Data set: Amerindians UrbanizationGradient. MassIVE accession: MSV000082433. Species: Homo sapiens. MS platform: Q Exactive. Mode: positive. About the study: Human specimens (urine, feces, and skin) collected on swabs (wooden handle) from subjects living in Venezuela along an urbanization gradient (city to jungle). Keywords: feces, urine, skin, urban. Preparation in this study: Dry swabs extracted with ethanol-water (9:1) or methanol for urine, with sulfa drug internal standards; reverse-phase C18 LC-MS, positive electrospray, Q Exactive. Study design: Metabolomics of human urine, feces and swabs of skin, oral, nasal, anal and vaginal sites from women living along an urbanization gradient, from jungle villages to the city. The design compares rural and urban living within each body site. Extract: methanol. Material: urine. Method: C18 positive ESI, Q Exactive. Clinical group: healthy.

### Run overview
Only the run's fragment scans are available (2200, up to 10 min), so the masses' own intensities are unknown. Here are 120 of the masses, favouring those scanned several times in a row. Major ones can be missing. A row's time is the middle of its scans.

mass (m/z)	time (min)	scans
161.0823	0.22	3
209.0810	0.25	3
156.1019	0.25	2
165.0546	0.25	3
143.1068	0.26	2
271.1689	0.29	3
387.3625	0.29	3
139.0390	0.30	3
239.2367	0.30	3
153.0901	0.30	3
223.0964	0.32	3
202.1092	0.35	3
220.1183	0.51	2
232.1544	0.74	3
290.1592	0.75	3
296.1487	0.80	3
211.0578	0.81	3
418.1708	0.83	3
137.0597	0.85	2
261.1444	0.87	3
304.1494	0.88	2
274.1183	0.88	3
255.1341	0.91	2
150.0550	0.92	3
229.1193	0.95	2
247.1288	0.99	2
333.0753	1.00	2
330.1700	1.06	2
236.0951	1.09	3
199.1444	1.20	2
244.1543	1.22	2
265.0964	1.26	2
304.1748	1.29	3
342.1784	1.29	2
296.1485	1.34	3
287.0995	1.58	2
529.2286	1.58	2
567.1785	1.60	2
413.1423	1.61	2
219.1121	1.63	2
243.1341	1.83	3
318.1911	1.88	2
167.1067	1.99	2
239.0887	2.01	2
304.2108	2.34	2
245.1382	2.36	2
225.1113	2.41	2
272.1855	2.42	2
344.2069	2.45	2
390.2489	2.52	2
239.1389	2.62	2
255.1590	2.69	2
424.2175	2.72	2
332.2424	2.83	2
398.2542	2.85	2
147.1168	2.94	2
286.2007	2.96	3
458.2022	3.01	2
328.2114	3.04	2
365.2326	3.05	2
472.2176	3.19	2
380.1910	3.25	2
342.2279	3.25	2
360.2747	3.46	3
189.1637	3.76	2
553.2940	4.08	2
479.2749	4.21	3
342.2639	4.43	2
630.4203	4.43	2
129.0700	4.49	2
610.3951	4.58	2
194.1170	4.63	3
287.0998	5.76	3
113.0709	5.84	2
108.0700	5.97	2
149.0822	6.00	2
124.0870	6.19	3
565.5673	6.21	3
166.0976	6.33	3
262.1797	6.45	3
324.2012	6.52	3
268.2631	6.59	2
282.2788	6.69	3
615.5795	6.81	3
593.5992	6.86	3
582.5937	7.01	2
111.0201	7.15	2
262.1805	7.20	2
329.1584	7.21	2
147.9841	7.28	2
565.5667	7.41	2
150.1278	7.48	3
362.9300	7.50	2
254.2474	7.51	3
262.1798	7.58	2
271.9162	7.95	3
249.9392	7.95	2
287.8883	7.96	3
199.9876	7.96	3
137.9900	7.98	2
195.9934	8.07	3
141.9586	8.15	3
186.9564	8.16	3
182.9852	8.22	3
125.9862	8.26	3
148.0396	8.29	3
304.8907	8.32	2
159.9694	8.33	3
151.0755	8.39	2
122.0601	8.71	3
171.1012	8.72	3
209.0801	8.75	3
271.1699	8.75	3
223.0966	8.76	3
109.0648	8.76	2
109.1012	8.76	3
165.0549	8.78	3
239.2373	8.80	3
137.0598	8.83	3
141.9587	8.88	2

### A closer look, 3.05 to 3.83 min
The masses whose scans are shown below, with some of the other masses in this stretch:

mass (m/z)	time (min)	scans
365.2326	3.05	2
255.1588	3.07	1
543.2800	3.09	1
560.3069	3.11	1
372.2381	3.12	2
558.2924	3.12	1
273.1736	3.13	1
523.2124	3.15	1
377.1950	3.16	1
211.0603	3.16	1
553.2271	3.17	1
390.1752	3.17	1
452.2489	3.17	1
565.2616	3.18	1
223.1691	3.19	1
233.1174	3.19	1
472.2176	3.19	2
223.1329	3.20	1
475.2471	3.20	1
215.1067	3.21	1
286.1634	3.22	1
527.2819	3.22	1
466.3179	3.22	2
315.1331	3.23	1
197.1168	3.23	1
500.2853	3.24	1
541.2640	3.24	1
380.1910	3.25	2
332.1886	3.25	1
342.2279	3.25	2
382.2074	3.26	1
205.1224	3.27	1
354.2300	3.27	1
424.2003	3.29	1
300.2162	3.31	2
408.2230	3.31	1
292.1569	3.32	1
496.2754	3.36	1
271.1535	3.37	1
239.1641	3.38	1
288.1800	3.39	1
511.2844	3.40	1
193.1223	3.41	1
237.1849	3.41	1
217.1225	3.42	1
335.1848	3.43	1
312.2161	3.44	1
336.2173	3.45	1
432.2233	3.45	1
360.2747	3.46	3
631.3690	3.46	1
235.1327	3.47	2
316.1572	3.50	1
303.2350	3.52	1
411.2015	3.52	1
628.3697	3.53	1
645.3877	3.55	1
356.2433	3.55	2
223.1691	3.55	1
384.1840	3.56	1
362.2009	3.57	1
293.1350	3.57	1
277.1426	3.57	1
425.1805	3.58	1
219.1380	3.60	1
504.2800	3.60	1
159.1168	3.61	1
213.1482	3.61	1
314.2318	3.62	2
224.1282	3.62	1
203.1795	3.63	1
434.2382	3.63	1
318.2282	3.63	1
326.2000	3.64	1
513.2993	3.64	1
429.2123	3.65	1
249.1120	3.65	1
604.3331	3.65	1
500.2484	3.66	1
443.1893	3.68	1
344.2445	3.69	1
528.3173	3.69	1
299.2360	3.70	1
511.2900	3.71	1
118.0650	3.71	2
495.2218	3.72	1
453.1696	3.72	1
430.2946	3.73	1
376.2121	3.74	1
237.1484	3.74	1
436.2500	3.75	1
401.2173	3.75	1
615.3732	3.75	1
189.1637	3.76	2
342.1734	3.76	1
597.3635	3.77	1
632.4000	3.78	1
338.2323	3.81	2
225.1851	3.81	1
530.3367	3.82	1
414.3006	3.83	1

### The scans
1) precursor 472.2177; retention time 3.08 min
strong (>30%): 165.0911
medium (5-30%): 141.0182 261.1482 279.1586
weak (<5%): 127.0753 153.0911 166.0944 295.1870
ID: [M+NH4]+ of C22H30O10; probably alpha-CEHC glucuronide, Cc1c(C)c2c(c(C)c1OC1OC(C(=O)O)C(O)C(O)C1O)CCC(C)(CCC(=O)O)O2 or a near isomer. Confidence 0.86. Likely class: Organooxygen compounds.
Ranked candidates for C22H30O10 [M+NH4]+:
alpha-CEHC glucuronide, Cc1c(C)c2c(c(C)c1OC1OC(C(=O)O)C(O)C(O)C1O)CCC(C)(CCC(=O)O)O2 (36%)
not listed (64%)
Assigned peaks:
141.0182 C6H5O4+
165.0911 C10H13O2+
261.1482 C16H21O3+
279.1586 C16H23O4+

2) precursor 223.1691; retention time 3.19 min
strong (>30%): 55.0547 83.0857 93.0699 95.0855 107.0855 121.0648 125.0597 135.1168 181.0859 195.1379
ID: Ion C14H23O2+, likely [M+H]+ of C14H22O2; structure open. Confidence 0.72.
Assigned peaks:
55.0547 C4H7+
83.0857 C6H11+
93.0699 C7H9+
95.0855 C7H11+
107.0855 C8H11+
121.0648 C8H9O+
125.0597 C7H9O2+
135.1168 C10H15+
195.1379 C12H19O2+

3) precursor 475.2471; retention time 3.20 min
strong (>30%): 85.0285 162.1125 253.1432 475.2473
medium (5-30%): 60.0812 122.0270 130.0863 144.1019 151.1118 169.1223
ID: Ion C22H39N2O7S+, likely [M+H]+ of C22H38N2O7S; structure open. Confidence 0.79.
Ranked candidates for C22H38N2O7S [M+H]+:
CCCCCC=CC(CC(=O)OC(CC(=O)[O-])C[N+](C)(C)C)SCC(NC(C)=O)C(=O)O (in silico) (15%)
not listed (85%)
Assigned peaks:
60.0812 C3H10N+
85.0285 C4H5O2+
122.0270 C3H8NO2S+
130.0863 C6H12NO2+
144.1019 C7H14NO2+
151.1118 C10H15O+
162.1125 C7H16NO3+
169.1223 C10H17O2+
253.1432 C14H21O4+
475.2473 precursor

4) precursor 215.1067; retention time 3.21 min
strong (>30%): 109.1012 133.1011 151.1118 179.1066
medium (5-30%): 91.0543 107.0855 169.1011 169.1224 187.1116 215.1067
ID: The ion is C14H15O2+.

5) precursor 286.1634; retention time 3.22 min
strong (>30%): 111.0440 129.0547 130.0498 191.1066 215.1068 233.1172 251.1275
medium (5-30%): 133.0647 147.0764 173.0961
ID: Tentative composition C14H24NO5+. A better scan would help confirm this. Confidence 0.66.
Assigned peaks:
111.0440 C6H7O2+
129.0547 C6H9O3+
133.0647 C9H9O+
173.0961 C12H13O+
191.1066 C12H15O2+
215.1068 C14H15O2+
233.1172 C14H17O3+
251.1275 C14H19O4+

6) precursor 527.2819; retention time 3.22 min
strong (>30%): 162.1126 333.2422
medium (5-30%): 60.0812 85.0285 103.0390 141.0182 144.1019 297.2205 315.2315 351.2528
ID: Ion C27H43O10+, likely [M+H]+ of C27H42O10; structure open. A better scan would help confirm this. Confidence 0.78.
Assigned peaks:
85.0285 C4H5O2+
103.0390 C4H7O3+
141.0182 C6H5O4+
297.2205 C21H29O+
315.2315 C21H31O2+
333.2422 C21H33O3+
351.2528 C21H35O4+

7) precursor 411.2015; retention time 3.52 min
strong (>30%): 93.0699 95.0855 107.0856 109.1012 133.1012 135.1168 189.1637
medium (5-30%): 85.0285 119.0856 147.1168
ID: Tentative composition C21H31O8+. Confidence 0.81.
Assigned peaks:
85.0285 C4H5O2+
93.0699 C7H9+
95.0855 C7H11+
107.0856 C8H11+
109.1012 C8H13+
119.0856 C9H11+
133.1012 C10H13+
135.1168 C10H15+
147.1168 C11H15+
189.1637 C14H21+

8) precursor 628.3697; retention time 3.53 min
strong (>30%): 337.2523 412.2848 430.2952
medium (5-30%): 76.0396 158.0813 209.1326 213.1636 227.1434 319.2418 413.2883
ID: Ion C32H54NO11+, likely [M+H]+ of C32H53NO11; structure open. Confidence 0.97. Likely class: Steroids and steroid derivatives.
Ranked candidates for C32H53NO11 [M+H]+:
CC(CCC(=O)NCC(=O)O)C1CCC2C3C(O)CC4CC(OC5OC(CO)C(O)C(O)C5O)CCC4(C)C3CC(O)C12C (in silico) (8%)
CC(CCC(=O)NCC(=O)O)C1CCC2C3C(O)CC4CC(O)CCC4(C)C3CC(OC3OC(CO)C(O)C(O)C3O)C12C (in silico) (3%)
not listed (89%)
Assigned peaks:
76.0396 C2H6NO2+
158.0813 C7H12NO3+
209.1326 C16H17+
213.1636 C16H21+
227.1434 C16H19O+
319.2418 C24H31+
337.2523 C24H33O+
430.2952 C26H40NO4+

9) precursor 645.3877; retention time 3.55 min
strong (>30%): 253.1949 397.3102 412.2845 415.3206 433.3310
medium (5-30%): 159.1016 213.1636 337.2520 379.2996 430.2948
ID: Tentative composition C33H57O12+. Confidence 0.59.
Assigned peaks:
159.1016 C8H15O3+
213.1636 C16H21+
253.1949 C19H25+
337.2520 C24H33O+
415.3206 C27H43O3+
433.3310 C27H45O4+

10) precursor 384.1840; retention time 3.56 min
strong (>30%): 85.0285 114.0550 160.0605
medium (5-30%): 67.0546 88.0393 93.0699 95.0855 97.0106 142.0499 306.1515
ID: Candidate ion formulas, none certain: C19H30NO5S+ 0.89. If right, neutral C19H29NO5S, [M+H]+. If C19H30NO5S+: peaks explained: 306.1515 C17H24NO2S+, 160.0605 C6H10NO4+, 142.0499 C6H8NO3+, 114.0550 C5H8NO2+, 97.0106 C5H5S+, 95.0855 C7H11+, 93.0699 C7H9+, 88.0393 C3H6NO2+, 85.0285 C4H5O2+, 67.0546 C5H7+.

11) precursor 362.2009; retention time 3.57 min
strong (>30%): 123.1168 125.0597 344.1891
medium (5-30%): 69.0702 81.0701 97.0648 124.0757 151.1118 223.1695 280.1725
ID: Tentative composition C17H32NO5S+. Confidence 0.50.
Assigned peaks:
69.0702 C5H9+
81.0701 C6H9+
97.0648 C6H9O+
123.1168 C9H15+
124.0757 C7H10NO+
125.0597 C7H9O2+
151.1118 C10H15O+
223.1695 C14H23O2+
280.1725 C16H26NOS+
344.1891 C17H30NO4S+

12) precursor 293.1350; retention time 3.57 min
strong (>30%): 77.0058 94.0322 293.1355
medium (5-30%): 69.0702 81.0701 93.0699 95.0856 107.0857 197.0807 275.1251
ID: Tentative composition C14H22NaO5+. A better scan would help confirm this. Confidence 0.63.
Assigned peaks:
69.0702 C5H9+
81.0701 C6H9+
93.0699 C7H9+
95.0856 C7H11+
107.0857 C8H11+
197.0807 C10H13O4+
275.1251 C14H20NaO4+
293.1355 precursor

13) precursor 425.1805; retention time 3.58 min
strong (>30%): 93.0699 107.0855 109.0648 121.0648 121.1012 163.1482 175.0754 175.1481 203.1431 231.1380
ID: Tentative composition C21H29O9+. Confidence 0.89.
Assigned peaks:
93.0699 C7H9+
107.0855 C8H11+
109.0648 C7H9O+
121.0648 C8H9O+
121.1012 C9H13+
163.1482 C12H19+
175.0754 C11H11O2+
175.1481 C13H19+
203.1431 C14H19O+
231.1380 C15H19O2+

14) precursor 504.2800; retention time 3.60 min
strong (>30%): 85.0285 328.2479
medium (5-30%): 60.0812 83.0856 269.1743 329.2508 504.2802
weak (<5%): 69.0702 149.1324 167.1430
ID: Tentative composition C24H42NO10+. A better scan would help confirm this. Confidence 0.79.
Assigned peaks:
60.0812 C3H10N+
69.0702 C5H9+
83.0856 C6H11+
85.0285 C4H5O2+
149.1324 C11H17+
167.1430 C11H19O+
269.1743 C15H25O4+
328.2479 C18H34NO4+
504.2802 precursor

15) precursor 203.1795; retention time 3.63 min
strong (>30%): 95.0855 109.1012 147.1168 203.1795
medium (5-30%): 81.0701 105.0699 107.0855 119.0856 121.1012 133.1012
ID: The ion is C15H23+. Confidence 1.00.
Assigned peaks:
81.0701 C6H9+
95.0855 C7H11+
105.0699 C8H9+
107.0855 C8H11+
109.1012 C8H13+
119.0856 C9H11+
121.1012 C9H13+
133.1012 C10H13+
147.1168 C11H15+
203.1795 precursor

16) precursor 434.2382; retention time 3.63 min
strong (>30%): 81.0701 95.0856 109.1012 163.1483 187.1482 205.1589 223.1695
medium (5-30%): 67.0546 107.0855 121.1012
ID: Ion C20H36NO9+, likely [M+NH4]+ of C20H32O9; structure open. Confidence 0.99.
Assigned peaks:
67.0546 C5H7+
81.0701 C6H9+
95.0856 C7H11+
107.0855 C8H11+
109.1012 C8H13+
121.1012 C9H13+
163.1483 C12H19+
187.1482 C14H19+
205.1589 C14H21O+
223.1695 C14H23O2+

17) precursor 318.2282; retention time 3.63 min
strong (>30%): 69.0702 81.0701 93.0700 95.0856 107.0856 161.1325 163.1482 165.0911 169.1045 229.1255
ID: The ion is C16H32NO5+. Another ion of the same compound would help confirm this. Confidence 0.92.
Assigned peaks:
69.0702 C5H9+
81.0701 C6H9+
93.0700 C7H9+
95.0856 C7H11+
107.0856 C8H11+
161.1325 C12H17+
163.1482 C12H19+
165.0911 C10H13O2+

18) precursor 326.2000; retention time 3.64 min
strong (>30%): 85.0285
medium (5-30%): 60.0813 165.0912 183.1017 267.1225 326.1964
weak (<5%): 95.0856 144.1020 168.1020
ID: Small ions: 85.0285 C4H5O2+, 60.0813 C3H10N+. Often a marker: 85.0285 (the acylcarnitine marker); isomers are possible.

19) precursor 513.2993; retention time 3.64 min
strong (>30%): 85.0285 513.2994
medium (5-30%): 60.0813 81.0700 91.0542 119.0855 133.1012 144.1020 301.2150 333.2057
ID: Candidate ion formulas, none certain: C26H45N2O6S+ 0.40. Small ions: 144.1020 C7H14NO2+, 133.1012 C10H13+, 119.0855 C9H11+, 91.0542 C7H7+, 85.0285 C4H5O2+, 81.0700 C6H9+, 60.0813 C3H10N+. Often a marker: 85.0285 (the acylcarnitine marker); isomers are possible.

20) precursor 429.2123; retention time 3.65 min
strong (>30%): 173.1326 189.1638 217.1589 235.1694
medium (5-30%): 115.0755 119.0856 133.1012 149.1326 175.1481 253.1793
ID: Ion C21H33O9+, likely [M+H]+ of C21H32O9; structure open. Confidence 0.95.
Assigned peaks:
115.0755 C6H11O2+
119.0856 C9H11+
133.1012 C10H13+
149.1326 C11H17+
173.1326 C13H17+
175.1481 C13H19+
189.1638 C14H21+
217.1589 C15H21O+
235.1694 C15H23O2+
253.1793 C15H25O3+

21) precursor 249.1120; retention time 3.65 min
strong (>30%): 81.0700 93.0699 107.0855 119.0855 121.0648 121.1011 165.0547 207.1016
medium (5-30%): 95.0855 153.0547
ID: The ion is C14H17O4+. Confidence 0.99.
Assigned peaks:
81.0700 C6H9+
93.0699 C7H9+
95.0855 C7H11+
107.0855 C8H11+
119.0855 C9H11+
121.0648 C8H9O+
121.1011 C9H13+
153.0547 C8H9O3+
165.0547 C9H9O3+
207.1016 C12H15O3+

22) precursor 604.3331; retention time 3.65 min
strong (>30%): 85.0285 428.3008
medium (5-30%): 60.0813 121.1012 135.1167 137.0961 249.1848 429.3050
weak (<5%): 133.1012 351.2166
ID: Ion C29H50NO12+, likely [M+H]+ of C29H49NO12; structure open. Confidence 0.81.
Assigned peaks:
60.0813 C3H10N+
85.0285 C4H5O2+
121.1012 C9H13+
133.1012 C10H13+
135.1167 C10H15+
137.0961 C9H13O+
249.1848 C16H25O2+
351.2166 C20H31O5+
428.3008 C23H42NO6+

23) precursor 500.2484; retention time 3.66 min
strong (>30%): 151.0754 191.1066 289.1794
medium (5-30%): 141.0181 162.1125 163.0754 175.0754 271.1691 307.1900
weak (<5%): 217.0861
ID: Ion C24H38NO10+, likely [M+NH4]+ of C24H34O10; structure open. Confidence 0.99.
Assigned peaks:
141.0181 C6H5O4+
151.0754 C9H11O2+
162.1125 C7H16NO3+
163.0754 C10H11O2+
175.0754 C11H11O2+
191.1066 C12H15O2+
217.0861 C13H13O3+
271.1691 C18H23O2+
289.1794 C18H25O3+
307.1900 C18H27O4+

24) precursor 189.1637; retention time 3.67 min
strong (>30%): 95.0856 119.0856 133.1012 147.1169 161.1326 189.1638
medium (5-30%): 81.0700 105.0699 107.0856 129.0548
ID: The ion is C14H21+. Confidence 1.00.
Assigned peaks:
81.0700 C6H9+
95.0856 C7H11+
105.0699 C8H9+
107.0856 C8H11+
119.0856 C9H11+
133.1012 C10H13+
147.1169 C11H15+
161.1326 C12H17+
189.1638 precursor

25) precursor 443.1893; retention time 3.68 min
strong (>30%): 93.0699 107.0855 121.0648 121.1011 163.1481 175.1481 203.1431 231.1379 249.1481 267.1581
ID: Tentative composition C21H31O10+. Another ion of the same compound would help confirm this. Confidence 0.53.
Assigned peaks:
93.0699 C7H9+
107.0855 C8H11+
121.0648 C8H9O+
121.1011 C9H13+
163.1481 C12H19+
175.1481 C13H19+
203.1431 C14H19O+
231.1379 C15H19O2+
249.1481 C15H21O3+
267.1581 C15H23O4+

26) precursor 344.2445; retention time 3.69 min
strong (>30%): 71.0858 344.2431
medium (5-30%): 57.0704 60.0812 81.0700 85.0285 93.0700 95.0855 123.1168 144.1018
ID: Level 3: CAR 11:1;O | C18H33NO5 | [M+H]+. Only the carbons, unsaturation and extra oxygens of the chain are known.
Assigned peaks:
57.0704 C4H9+
60.0812 C3H10N+
71.0858 C5H11+
81.0700 C6H9+
85.0285 C4H5O2+
93.0700 C7H9+
95.0855 C7H11+
123.1168 C9H15+
144.1018 C7H14NO2+
344.2431 precursor

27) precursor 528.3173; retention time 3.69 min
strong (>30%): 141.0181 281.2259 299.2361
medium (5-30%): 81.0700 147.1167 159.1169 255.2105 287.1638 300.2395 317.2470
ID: Ion C27H46NO9+, likely [M+NH4]+ of C27H42O9; structure open. Confidence 0.99. Likely class: Steroids and steroid derivatives.
Assigned peaks:
81.0700 C6H9+
141.0181 C6H5O4+
147.1167 C11H15+
159.1169 C12H15+
255.2105 C19H27+
281.2259 C21H29+
287.1638 C18H23O3+
299.2361 C21H31O+
317.2470 C21H33O2+

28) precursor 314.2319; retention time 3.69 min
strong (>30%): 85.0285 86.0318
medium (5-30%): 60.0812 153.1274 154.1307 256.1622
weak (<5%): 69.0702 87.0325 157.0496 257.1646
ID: acylcarnitine; CAR 10:1; C17H31NO4; [M+H]+. The chain is known only by its carbons and double bonds.
Assigned peaks:
60.0812 C3H10N+
69.0702 C5H9+
85.0285 C4H5O2+
153.1274 C10H17O+
157.0496 C7H9O4+

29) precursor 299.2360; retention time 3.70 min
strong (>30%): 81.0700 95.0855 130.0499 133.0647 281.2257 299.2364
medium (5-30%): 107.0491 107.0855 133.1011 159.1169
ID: The ion is C21H31O+. Confidence 1.00.
Assigned peaks:
81.0700 C6H9+
95.0855 C7H11+
107.0491 C7H7O+
107.0855 C8H11+
133.0647 C9H9O+
133.1011 C10H13+
159.1169 C12H15+
281.2257 C21H29+
299.2364 precursor

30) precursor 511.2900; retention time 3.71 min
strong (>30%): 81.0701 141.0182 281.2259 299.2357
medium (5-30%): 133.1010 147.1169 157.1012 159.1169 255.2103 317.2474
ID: Elutes with scan 27, and the two masses fit one molecule, C27H42O9, as [M+NH4]+ there and [M+H]+ here. That would make the ion C27H43O9+.
Assigned peaks:
81.0701 C6H9+
133.1010 C10H13+
141.0182 C6H5O4+
147.1169 C11H15+
157.1012 C12H13+
159.1169 C12H15+
255.2103 C19H27+
281.2259 C21H29+
299.2357 C21H31O+
317.2474 C21H33O2+

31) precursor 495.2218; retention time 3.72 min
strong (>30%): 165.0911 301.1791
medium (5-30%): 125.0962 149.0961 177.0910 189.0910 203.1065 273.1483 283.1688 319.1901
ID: The ion is C25H35O10+. Confidence 0.94.
Assigned peaks:
125.0962 C8H13O+
149.0961 C10H13O+
165.0911 C10H13O2+
177.0910 C11H13O2+
189.0910 C12H13O2+
203.1065 C13H15O2+
273.1483 C17H21O3+
283.1688 C19H23O2+
301.1791 C19H25O3+
319.1901 C19H27O4+

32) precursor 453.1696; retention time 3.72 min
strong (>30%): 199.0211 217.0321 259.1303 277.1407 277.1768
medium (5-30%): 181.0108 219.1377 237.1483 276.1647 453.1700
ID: Candidate ion formulas, none certain: C21H29N2O7S+ 0.35.

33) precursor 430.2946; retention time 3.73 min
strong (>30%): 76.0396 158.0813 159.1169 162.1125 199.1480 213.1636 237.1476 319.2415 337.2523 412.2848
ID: The ion is C26H40NO4+. Confidence 1.00. Likely class: Steroids and steroid derivatives.
Assigned peaks:
76.0396 C2H6NO2+
158.0813 C7H12NO3+
159.1169 C12H15+
162.1125 C7H16NO3+
199.1480 C15H19+
213.1636 C16H21+
237.1476 C14H21O3+
319.2415 C24H31+
337.2523 C24H33O+
412.2848 C26H38NO3+

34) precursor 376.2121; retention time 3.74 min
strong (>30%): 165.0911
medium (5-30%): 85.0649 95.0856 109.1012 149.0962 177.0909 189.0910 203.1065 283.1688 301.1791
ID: The ion is C21H30NO5+. Confidence 0.96.
Assigned peaks:
85.0649 C5H9O+
95.0856 C7H11+
109.1012 C8H13+
149.0962 C10H13O+
165.0911 C10H13O2+
177.0909 C11H13O2+
189.0910 C12H13O2+
203.1065 C13H15O2+
283.1688 C19H23O2+
301.1791 C19H25O3+

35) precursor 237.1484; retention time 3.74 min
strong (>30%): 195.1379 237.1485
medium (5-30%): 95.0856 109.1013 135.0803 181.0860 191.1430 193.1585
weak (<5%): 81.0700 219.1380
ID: The ion is C14H21O3+. Confidence 1.00.
Assigned peaks:
81.0700 C6H9+
95.0856 C7H11+
109.1013 C8H13+
135.0803 C9H11O+
181.0860 C10H13O3+
191.1430 C13H19O+
193.1585 C13H21O+
195.1379 C12H19O2+
219.1380 C14H19O2+
237.1485 precursor

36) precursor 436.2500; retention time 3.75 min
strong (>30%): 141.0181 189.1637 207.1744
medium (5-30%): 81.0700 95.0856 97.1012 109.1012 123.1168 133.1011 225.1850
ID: Candidate ion formulas, none certain: C27H34NO4+ 0.19. Small ions: 133.1011 C10H13+, 123.1168 C9H15+, 109.1012 C8H13+, 97.1012 C7H13+, 95.0856 C7H11+, 81.0700 C6H9+.

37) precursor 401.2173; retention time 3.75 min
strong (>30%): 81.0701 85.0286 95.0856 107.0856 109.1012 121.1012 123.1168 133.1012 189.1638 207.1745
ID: The ion is C20H33O8+. Confidence 0.93.
Assigned peaks:
81.0701 C6H9+
85.0286 C4H5O2+
95.0856 C7H11+
107.0856 C8H11+
109.1012 C8H13+
121.1012 C9H13+
123.1168 C9H15+
133.1012 C10H13+
189.1638 C14H21+
207.1745 C14H23O+

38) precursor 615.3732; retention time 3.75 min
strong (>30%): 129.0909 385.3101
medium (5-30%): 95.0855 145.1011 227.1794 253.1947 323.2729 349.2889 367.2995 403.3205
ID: Ion C32H55O11+, likely [M+H]+ of C32H54O11; structure open. Confidence 0.79. Likely class: Steroids and steroid derivatives.
Assigned peaks:
95.0855 C7H11+
129.0909 C7H13O2+
145.1011 C11H13+
227.1794 C17H23+
253.1947 C19H25+
323.2729 C24H35+
385.3101 C26H41O2+
403.3205 C26H43O3+

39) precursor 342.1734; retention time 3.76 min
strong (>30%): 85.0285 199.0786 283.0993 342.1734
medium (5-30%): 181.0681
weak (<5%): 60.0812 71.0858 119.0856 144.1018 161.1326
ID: Tentative composition C17H28NO4S+. Another ion of the same compound would help confirm this. Confidence 0.73.
Assigned peaks:
60.0812 C3H10N+
85.0285 C4H5O2+
161.1326 C12H17+
181.0681 C10H13OS+
199.0786 C10H15O2S+
283.0993 C14H19O4S+
342.1734 precursor

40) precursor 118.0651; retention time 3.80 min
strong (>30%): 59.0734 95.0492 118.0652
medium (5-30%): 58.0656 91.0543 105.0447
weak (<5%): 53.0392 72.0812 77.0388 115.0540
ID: The ion is C8H8N+.

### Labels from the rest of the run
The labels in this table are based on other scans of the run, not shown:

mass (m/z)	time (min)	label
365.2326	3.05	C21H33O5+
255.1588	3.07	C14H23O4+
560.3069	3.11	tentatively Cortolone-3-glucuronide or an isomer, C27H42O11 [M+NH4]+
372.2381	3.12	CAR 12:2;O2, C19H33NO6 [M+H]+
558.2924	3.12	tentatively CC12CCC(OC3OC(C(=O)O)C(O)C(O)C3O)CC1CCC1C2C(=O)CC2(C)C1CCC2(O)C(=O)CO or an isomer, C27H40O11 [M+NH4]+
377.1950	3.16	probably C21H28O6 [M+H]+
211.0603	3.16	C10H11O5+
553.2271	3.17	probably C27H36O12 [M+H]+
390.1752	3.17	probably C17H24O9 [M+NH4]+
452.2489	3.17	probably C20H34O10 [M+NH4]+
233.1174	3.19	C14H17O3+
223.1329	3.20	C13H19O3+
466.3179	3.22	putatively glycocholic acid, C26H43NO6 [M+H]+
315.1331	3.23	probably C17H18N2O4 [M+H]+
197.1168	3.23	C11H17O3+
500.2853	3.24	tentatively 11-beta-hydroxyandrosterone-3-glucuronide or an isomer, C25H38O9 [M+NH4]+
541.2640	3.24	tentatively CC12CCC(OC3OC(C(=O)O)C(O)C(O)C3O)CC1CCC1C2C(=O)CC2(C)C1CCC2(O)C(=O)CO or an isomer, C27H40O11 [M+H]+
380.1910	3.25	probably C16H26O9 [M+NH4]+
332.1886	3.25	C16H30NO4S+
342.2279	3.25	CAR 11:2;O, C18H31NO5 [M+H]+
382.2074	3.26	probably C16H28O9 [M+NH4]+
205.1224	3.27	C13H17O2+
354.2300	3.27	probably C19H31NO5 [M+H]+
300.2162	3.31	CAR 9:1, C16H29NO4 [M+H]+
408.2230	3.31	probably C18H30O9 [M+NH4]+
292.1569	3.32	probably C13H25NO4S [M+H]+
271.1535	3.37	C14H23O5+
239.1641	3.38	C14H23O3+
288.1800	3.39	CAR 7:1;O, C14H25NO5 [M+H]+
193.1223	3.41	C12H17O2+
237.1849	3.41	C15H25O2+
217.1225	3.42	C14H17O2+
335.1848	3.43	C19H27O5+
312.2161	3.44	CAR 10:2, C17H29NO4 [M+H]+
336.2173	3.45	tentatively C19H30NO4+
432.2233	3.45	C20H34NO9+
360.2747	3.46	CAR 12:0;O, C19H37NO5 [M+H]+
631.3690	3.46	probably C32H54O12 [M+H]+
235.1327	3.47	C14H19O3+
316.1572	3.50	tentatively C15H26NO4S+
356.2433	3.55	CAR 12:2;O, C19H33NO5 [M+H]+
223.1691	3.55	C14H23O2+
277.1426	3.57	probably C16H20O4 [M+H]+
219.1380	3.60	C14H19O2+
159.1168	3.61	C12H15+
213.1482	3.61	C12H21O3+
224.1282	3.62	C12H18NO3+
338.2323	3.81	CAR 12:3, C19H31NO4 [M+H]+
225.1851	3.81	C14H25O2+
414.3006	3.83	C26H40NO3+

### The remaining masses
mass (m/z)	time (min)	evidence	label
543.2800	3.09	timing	probably [M+H]+ of the molecule that gives 560.3069 (tentatively Cortolone-3-glucuronide or an isomer)
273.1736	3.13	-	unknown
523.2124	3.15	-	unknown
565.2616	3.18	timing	probably [M+Na]+ of the molecule that gives 560.3069 (tentatively Cortolone-3-glucuronide or an isomer)
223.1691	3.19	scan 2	probably C14H22O2 [M+H]+
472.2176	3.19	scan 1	likely alpha-CEHC glucuronide or an isomer, C22H30O10 [M+NH4]+
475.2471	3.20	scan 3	probably C22H38N2O7S [M+H]+
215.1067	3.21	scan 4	probably C14H15O2+
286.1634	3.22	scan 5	tentatively C14H24NO5+
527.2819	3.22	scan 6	probably C27H42O10 [M+H]+
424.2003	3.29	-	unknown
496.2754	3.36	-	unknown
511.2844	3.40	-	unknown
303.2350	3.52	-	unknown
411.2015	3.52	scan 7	tentatively C21H31O8+
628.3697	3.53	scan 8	probably C32H53NO11 [M+H]+
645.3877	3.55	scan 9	tentatively C33H57O12+
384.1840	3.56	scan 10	unknown
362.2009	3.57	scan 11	tentatively C17H32NO5S+
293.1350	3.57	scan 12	tentatively C14H22NaO5+
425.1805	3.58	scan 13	tentatively C21H29O9+
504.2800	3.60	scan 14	tentatively C24H42NO10+
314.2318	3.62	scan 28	CAR 10:1, C17H31NO4 [M+H]+
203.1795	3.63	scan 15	C15H23+
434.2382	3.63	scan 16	probably C20H32O9 [M+NH4]+
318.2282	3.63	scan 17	probably C16H32NO5+
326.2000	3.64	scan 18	unknown
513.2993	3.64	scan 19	unknown
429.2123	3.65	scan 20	probably C21H32O9 [M+H]+
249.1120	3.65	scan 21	C14H17O4+
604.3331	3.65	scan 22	probably C29H49NO12 [M+H]+
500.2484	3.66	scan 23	probably C24H34O10 [M+NH4]+
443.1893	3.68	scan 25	tentatively C21H31O10+
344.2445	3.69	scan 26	CAR 11:1;O, C18H33NO5 [M+H]+
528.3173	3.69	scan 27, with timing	probably [M+NH4]+ of the molecule that gives 511.2900 (C27H42O9)
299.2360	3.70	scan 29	C21H31O+
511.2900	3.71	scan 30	probably C27H42O9 [M+H]+
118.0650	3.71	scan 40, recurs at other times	probably C8H8N+ (perhaps background, or a peak's tail)
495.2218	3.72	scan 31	C25H35O10+
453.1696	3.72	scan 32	unknown
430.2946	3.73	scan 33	C26H40NO4+
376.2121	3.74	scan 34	C21H30NO5+
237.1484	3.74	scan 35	C14H21O3+
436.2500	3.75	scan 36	unknown
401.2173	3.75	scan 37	C20H33O8+
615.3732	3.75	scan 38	probably C32H54O11 [M+H]+
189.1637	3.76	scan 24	C14H21+
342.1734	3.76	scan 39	tentatively C17H28NO4S+
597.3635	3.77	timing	probably [M+H-H2O]+ of the molecule that gives 615.3732 (C32H54O11)
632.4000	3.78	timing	probably [M+NH4]+ of the molecule that gives 615.3732 (C32H54O11)
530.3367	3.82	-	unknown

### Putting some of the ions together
- At 3.11 min, 3 masses probably come from one molecule, tentatively Cortolone-3-glucuronide or an isomer (C27H42O11): 560.3069 [M+NH4]+, 543.2800 [M+H]+ and 565.2616 [M+Na]+.
- At 3.71 min, 2 masses probably come from one molecule, C27H42O9: 511.2900 [M+H]+ and 528.3173 [M+NH4]+.
- At 3.75 min, 3 masses probably come from one molecule, C32H54O11: 615.3732 [M+H]+, 632.4000 [M+NH4]+ and 597.3635 [M+H-H2O]+.